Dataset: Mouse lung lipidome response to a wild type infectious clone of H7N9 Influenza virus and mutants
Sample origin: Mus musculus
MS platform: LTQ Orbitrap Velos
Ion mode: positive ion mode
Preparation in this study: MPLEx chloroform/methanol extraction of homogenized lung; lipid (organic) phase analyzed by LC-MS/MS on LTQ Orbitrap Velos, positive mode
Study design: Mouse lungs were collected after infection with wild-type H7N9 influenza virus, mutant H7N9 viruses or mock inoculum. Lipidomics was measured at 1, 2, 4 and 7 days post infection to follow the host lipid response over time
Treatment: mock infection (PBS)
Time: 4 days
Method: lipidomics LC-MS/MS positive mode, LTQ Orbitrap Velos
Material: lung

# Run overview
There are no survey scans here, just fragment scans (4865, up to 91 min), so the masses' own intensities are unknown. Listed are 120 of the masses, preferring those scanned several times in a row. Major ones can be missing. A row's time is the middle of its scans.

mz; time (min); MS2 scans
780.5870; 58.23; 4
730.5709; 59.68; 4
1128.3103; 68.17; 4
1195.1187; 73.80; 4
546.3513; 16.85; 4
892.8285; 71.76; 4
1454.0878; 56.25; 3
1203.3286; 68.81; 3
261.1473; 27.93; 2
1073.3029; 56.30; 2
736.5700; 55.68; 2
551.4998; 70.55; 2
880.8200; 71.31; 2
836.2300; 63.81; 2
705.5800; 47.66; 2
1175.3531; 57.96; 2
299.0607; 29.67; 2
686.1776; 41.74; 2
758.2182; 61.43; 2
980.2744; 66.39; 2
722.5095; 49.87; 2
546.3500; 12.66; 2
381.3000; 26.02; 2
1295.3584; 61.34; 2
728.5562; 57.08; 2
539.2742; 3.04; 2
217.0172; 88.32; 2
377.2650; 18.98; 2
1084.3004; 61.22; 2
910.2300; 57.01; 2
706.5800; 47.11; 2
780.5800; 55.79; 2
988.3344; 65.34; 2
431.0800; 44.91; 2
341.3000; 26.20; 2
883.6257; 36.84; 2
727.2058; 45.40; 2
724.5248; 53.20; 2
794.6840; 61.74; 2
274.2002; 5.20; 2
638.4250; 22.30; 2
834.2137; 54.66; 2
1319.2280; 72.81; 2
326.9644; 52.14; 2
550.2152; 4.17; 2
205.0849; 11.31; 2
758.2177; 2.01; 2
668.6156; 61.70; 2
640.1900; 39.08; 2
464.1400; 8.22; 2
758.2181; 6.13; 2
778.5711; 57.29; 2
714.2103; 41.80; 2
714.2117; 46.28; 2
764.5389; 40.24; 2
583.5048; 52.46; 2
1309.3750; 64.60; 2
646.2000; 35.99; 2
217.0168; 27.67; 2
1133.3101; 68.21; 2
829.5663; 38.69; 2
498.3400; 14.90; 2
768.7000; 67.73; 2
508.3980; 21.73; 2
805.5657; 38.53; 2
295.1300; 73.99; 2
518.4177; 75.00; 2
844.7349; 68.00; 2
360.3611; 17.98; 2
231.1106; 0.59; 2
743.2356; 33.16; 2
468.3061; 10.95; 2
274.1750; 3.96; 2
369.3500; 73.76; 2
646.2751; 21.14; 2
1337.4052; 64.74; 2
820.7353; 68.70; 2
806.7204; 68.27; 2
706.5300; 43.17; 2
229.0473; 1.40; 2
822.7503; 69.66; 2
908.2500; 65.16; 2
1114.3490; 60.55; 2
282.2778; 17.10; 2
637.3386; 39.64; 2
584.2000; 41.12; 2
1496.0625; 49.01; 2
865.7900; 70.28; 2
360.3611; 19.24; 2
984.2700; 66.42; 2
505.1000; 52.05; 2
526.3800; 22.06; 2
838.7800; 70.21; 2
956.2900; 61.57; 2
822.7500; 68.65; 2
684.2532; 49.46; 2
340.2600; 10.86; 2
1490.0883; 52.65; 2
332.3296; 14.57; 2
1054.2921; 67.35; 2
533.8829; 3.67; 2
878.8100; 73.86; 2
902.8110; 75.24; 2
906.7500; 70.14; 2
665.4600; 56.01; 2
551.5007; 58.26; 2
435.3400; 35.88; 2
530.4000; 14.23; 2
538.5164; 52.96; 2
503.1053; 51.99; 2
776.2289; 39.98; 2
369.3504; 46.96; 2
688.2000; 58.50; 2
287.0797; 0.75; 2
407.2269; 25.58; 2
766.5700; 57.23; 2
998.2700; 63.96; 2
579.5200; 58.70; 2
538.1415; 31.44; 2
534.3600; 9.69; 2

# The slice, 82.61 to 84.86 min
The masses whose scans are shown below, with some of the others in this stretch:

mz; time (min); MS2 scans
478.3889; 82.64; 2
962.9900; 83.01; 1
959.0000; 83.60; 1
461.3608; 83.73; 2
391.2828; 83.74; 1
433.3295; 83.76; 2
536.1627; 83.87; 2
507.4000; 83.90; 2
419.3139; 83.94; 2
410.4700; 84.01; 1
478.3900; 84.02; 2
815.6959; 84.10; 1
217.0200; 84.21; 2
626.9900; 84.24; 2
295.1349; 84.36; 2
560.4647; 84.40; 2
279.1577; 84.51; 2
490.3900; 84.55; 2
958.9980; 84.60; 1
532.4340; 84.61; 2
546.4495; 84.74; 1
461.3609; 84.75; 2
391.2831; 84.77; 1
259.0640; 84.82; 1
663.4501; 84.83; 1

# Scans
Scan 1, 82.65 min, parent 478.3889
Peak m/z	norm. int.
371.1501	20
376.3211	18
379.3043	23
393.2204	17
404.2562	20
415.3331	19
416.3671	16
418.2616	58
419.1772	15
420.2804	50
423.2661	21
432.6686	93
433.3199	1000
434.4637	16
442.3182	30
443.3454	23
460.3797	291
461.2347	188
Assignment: Neutral losses: H2O to 460.3797. Candidate ion formulas, none certain: C26H56NO4S+ 0.09.

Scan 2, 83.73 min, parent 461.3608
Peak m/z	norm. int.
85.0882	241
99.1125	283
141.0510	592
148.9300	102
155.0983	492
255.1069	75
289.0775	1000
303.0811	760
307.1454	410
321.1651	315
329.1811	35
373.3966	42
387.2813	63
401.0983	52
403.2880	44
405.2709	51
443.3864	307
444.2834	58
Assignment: Ion formula C29H49O4+; adduct and structure open. A better scan would help confirm this. Some main peaks are unassigned, so the spectrum may be mixed.

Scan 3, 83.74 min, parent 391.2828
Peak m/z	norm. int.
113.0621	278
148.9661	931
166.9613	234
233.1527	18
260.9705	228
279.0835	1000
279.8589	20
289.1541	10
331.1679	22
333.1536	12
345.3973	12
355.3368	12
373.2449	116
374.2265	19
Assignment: Ion formula probably C24H39O4+. This ion alone may not settle the call. Some main peaks are unassigned, so the spectrum may be mixed.

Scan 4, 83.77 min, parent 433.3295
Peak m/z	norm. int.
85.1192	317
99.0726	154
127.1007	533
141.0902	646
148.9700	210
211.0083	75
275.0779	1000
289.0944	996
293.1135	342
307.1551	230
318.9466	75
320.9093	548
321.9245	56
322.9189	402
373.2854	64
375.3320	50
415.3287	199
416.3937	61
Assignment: Ion formula probably C27H45O4+. Some main peaks are unassigned, so the spectrum may be mixed.

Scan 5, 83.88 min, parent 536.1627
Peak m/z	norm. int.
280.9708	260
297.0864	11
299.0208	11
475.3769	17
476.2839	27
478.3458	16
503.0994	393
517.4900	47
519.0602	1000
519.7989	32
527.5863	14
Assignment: Likely siloxane background ion. A better scan would help confirm this.

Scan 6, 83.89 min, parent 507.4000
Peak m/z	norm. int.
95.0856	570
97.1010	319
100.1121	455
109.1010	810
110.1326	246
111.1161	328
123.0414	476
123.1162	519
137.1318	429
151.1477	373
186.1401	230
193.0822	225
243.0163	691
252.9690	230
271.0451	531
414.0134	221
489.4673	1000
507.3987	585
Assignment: By mass alone: 151.1477 C11H19+, 137.1318 C10H17+, 123.1162 C9H15+, 111.1161 C8H15+, 109.1010 C8H13+, 100.1121 C6H14N+, 97.1010 C7H13+, 95.0856 C7H11+.

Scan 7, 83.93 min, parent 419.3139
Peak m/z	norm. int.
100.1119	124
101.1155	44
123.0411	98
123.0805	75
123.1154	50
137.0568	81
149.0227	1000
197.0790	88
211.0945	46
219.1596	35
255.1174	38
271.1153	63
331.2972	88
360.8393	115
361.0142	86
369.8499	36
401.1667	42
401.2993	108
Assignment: Ion formula probably C26H43O4+. Class: Benzene and substituted derivatives.
Annotated peaks: 331.2972 = C23H39O+ loss of C3H4O3; 149.0227 = C8H5O3+; 123.0805 = C8H11O+

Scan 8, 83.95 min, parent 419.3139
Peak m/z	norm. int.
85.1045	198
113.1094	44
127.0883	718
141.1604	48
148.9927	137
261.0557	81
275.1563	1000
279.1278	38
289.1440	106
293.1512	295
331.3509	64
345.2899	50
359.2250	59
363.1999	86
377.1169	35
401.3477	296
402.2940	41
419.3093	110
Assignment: Ion formula probably C26H43O4+. A better scan would help confirm this. Some main peaks are unassigned, so the spectrum may be mixed.

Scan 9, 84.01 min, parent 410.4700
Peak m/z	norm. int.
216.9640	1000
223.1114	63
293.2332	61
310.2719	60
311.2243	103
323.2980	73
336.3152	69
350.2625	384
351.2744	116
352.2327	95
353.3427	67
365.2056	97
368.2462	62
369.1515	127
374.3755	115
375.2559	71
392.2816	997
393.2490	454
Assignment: Ion formula probably C28H60N+. Some main peaks are unassigned, so the spectrum may be mixed.

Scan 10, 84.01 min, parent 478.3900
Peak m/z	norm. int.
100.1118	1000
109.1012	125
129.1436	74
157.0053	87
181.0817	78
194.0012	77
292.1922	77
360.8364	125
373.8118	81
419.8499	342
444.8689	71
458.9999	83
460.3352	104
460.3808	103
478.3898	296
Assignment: Neutral losses: H2O to 460.3808. By mass alone: 109.1012 C8H13+, 100.1118 C6H14N+.

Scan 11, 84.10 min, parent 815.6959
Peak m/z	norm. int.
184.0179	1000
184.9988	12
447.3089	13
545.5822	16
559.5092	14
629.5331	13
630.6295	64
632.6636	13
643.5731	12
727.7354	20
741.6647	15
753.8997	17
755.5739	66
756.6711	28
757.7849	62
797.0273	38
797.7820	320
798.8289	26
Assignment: Ion formula probably C47H96N2O6P+.

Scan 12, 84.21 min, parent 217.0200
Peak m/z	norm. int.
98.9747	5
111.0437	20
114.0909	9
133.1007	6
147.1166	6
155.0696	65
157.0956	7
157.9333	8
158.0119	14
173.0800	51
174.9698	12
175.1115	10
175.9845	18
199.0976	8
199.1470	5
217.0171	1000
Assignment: No confident match or formula.

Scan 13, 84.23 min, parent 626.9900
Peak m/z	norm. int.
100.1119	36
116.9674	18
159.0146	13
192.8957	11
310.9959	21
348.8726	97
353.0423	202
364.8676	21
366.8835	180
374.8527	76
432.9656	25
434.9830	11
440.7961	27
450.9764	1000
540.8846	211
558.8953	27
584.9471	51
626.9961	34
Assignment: Likely inorganic or metal-containing ion.

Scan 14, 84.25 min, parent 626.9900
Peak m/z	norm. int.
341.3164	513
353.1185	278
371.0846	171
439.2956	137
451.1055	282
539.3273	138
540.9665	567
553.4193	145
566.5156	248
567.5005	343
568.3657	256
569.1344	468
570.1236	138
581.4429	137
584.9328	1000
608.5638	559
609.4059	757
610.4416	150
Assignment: Likely inorganic or metal-containing ion. A better scan would help confirm this.

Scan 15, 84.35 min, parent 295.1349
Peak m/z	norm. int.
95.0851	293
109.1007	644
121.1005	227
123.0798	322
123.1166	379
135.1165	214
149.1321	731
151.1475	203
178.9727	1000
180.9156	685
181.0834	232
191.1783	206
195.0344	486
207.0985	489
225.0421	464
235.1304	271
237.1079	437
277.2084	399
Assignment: By mass alone: 151.1475 C11H19+, 149.1321 C11H17+, 135.1165 C10H15+, 123.1166 C9H15+, 123.0798 C8H11O+, 121.1005 C9H13+, 109.1007 C8H13+, 95.0851 C7H11+.

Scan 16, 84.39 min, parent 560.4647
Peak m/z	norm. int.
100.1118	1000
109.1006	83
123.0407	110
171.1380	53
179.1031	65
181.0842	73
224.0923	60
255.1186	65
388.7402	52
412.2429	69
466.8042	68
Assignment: Ion formula C35H62NO4+; adduct and structure open. A better scan would help confirm this.
Annotated peaks: 171.1380 = C10H19O2+; 109.1006 = C8H13+; 100.1118 = C6H14N+

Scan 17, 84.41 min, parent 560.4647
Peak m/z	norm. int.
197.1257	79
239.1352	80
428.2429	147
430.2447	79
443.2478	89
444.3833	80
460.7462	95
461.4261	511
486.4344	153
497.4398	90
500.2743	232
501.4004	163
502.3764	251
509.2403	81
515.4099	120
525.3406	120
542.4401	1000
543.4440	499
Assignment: Ion formula probably C35H62NO4+. A better scan would help confirm this.

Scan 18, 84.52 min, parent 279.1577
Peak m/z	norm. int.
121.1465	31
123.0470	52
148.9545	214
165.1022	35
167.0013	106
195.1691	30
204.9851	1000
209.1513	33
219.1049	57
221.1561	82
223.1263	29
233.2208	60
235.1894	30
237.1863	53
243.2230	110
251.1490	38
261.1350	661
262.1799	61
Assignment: Ion formula C16H23O4+; adduct and structure open. A better scan would help confirm this. Some main peaks are unassigned, so the spectrum may be mixed.

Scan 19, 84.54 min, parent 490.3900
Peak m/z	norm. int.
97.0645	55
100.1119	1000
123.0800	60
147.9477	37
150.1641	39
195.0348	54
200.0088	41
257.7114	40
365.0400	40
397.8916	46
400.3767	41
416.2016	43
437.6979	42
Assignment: By mass alone: 123.0800 C8H11O+, 100.1119 C6H14N+, 97.0645 C6H9O+. Candidate ion formulas, none certain: C27H56NO4S+ 0.37.

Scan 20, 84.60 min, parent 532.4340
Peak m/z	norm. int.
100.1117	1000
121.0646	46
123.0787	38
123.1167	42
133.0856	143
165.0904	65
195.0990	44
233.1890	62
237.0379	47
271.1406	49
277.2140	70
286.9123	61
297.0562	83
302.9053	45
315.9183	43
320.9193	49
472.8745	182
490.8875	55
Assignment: Ion formula probably C33H58NO4+. A better scan would help confirm this.
Annotated peaks: 233.1890 = C16H25O+; 165.0904 = C10H13O2+; 123.1167 = C9H15+; 121.0646 = C8H9O+; 100.1117 = C6H14N+

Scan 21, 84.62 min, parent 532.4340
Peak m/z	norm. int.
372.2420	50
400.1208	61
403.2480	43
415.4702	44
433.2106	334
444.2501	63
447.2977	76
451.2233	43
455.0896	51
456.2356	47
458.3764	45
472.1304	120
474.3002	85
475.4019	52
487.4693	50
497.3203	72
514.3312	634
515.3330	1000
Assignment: Ion formula probably C33H58NO4+. A better scan would help confirm this. Some main peaks are unassigned, so the spectrum may be mixed.

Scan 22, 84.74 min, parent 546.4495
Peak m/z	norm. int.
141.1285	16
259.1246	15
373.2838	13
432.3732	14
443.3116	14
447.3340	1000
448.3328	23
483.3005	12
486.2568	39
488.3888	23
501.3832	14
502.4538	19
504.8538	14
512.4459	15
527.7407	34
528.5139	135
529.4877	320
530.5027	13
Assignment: Ion formula probably C34H60NO4+. A better scan would help confirm this.
Annotated peaks: 447.3340 = C27H45NO4+•

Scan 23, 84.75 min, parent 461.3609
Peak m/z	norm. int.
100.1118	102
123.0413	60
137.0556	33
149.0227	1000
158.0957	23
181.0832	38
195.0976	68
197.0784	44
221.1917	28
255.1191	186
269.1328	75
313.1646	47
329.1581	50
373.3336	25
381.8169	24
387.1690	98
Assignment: Ion C29H49O4+, likely [M+H]+ of C29H48O4; structure open. Class: Benzene and substituted derivatives. A better scan would help confirm this.
Annotated peaks: 149.0227 = C8H5O3+
Ranked candidates for C29H48O4 [M+H]+: 1-O-decyl 2-O-undecyl benzene-1,2-dicarboxylate, CCCCCCCCCCCOC(=O)c1ccccc1C(=O)OCCCCCCCCCC 0.13; 2-henicosoxycarbonylbenzoic acid, CCCCCCCCCCCCCCCCCCCCCOC(=O)c1ccccc1C(=O)O 0.08; something else 0.79

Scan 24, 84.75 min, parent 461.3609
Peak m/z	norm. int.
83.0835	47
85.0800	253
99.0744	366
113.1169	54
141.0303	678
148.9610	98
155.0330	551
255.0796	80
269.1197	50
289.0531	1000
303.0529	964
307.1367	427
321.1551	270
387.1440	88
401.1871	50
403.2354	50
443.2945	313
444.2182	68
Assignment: Ion formula probably C29H49O4+. A better scan would help confirm this. Some main peaks are unassigned, so the spectrum may be mixed.

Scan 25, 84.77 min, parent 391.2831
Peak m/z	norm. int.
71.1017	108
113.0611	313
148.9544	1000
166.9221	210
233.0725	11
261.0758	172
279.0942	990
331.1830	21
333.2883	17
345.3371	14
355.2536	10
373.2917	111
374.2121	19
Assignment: Ion formula probably C24H39O4+. A better scan would help confirm this. Some main peaks are unassigned, so the spectrum may be mixed.

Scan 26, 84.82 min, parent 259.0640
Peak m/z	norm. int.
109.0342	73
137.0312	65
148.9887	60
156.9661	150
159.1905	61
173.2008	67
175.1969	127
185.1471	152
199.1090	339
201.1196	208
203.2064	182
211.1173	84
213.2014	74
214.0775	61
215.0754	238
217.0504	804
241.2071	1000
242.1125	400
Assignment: Neutral losses: CO2 to 215.0754.

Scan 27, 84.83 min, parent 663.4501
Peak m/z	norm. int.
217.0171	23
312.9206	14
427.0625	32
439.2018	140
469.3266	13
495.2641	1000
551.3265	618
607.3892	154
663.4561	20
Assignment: Likely Tris(2,4-di-tert-butylphenyl)phosphate, CC(C)(C)c1ccc(OP(=O)(Oc2ccc(C(C)(C)C)cc2C(C)(C)C)Oc2ccc(C(C)(C)C)cc2C(C)(C)C)c(C(C)(C)C)c1 (C42H63O4P, [M+H]+). Class: Organic phosphoric acids and derivatives.
Annotated peaks: 663.4561 = C42H64O4P+ (precursor); 607.3892 = C38H56O4P+ loss of C4H8; 551.3265 = C34H48O4P+ loss of C8H16; 495.2641 = C30H40O4P+ loss of C12H24; 439.2018 = C26H32O4P+
Ranked candidates for C42H63O4P [M+H]+: Tris(2,4-di-tert-butylphenyl)phosphate, CC(C)(C)c1ccc(OP(=O)(Oc2ccc(C(C)(C)C)cc2C(C)(C)C)Oc2ccc(C(C)(C)C)cc2C(C)(C)C)c(C(C)(C)C)c1 0.80; tris(3,5-ditert-butylphenyl) phosphate, CC(C)(C)c1cc(OP(=O)(Oc2cc(C(C)(C)C)cc(C(C)(C)C)c2)Oc2cc(C(C)(C)C)cc(C(C)(C)C)c2)cc(C(C)(C)C)c1 0.04; something else 0.16

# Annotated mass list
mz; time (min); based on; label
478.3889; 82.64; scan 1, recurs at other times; unlabelled (perhaps background, or a peak's tail)
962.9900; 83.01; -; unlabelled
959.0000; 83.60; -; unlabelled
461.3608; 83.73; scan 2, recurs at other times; probably C29H49O4+ (the spectrum may be mixed) (perhaps background, or a peak's tail)
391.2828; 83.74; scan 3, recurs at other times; tentatively C24H39O4+ (the spectrum may be mixed) (perhaps background, or a peak's tail)
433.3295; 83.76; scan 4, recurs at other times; tentatively C27H45O4+ (the spectrum may be mixed) (perhaps background, or a peak's tail)
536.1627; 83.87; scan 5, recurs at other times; probably a siloxane background ion (perhaps background, or a peak's tail)
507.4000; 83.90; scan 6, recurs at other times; unlabelled (perhaps background, or a peak's tail)
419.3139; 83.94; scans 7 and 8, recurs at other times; tentatively C26H43O4+ (perhaps background, or a peak's tail)
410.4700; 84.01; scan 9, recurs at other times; tentatively C28H60N+ (the spectrum may be mixed) (perhaps background, or a peak's tail)
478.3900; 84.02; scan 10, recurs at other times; unlabelled (perhaps background, or a peak's tail)
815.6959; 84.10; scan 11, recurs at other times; tentatively C47H96N2O6P+ (perhaps background, or a peak's tail)
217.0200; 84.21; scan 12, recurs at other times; unlabelled (perhaps background, or a peak's tail)
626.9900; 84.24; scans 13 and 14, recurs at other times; probably an inorganic or metal-containing ion (perhaps background, or a peak's tail)
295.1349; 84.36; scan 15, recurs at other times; unlabelled (perhaps background, or a peak's tail)
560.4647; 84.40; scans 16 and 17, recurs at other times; probably C35H62NO4+ (perhaps background, or a peak's tail)
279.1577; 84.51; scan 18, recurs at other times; probably C16H23O4+ (the spectrum may be mixed) (perhaps background, or a peak's tail)
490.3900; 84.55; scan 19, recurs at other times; unlabelled (perhaps background, or a peak's tail)
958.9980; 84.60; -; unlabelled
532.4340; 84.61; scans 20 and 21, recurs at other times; tentatively C33H58NO4+ (perhaps background, or a peak's tail)
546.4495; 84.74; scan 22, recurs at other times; tentatively C34H60NO4+ (perhaps background, or a peak's tail)
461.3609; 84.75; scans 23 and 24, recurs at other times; probably C29H48O4 [M+H]+ (perhaps background, or a peak's tail)
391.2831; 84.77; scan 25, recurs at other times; tentatively C24H39O4+ (the spectrum may be mixed) (perhaps background, or a peak's tail)
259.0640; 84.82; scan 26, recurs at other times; unlabelled (perhaps background, or a peak's tail)
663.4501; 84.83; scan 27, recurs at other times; likely Tris(2,4-di-tert-butylphenyl)phosphate, C42H63O4P [M+H]+, usually a lab contaminant (perhaps background, or a peak's tail)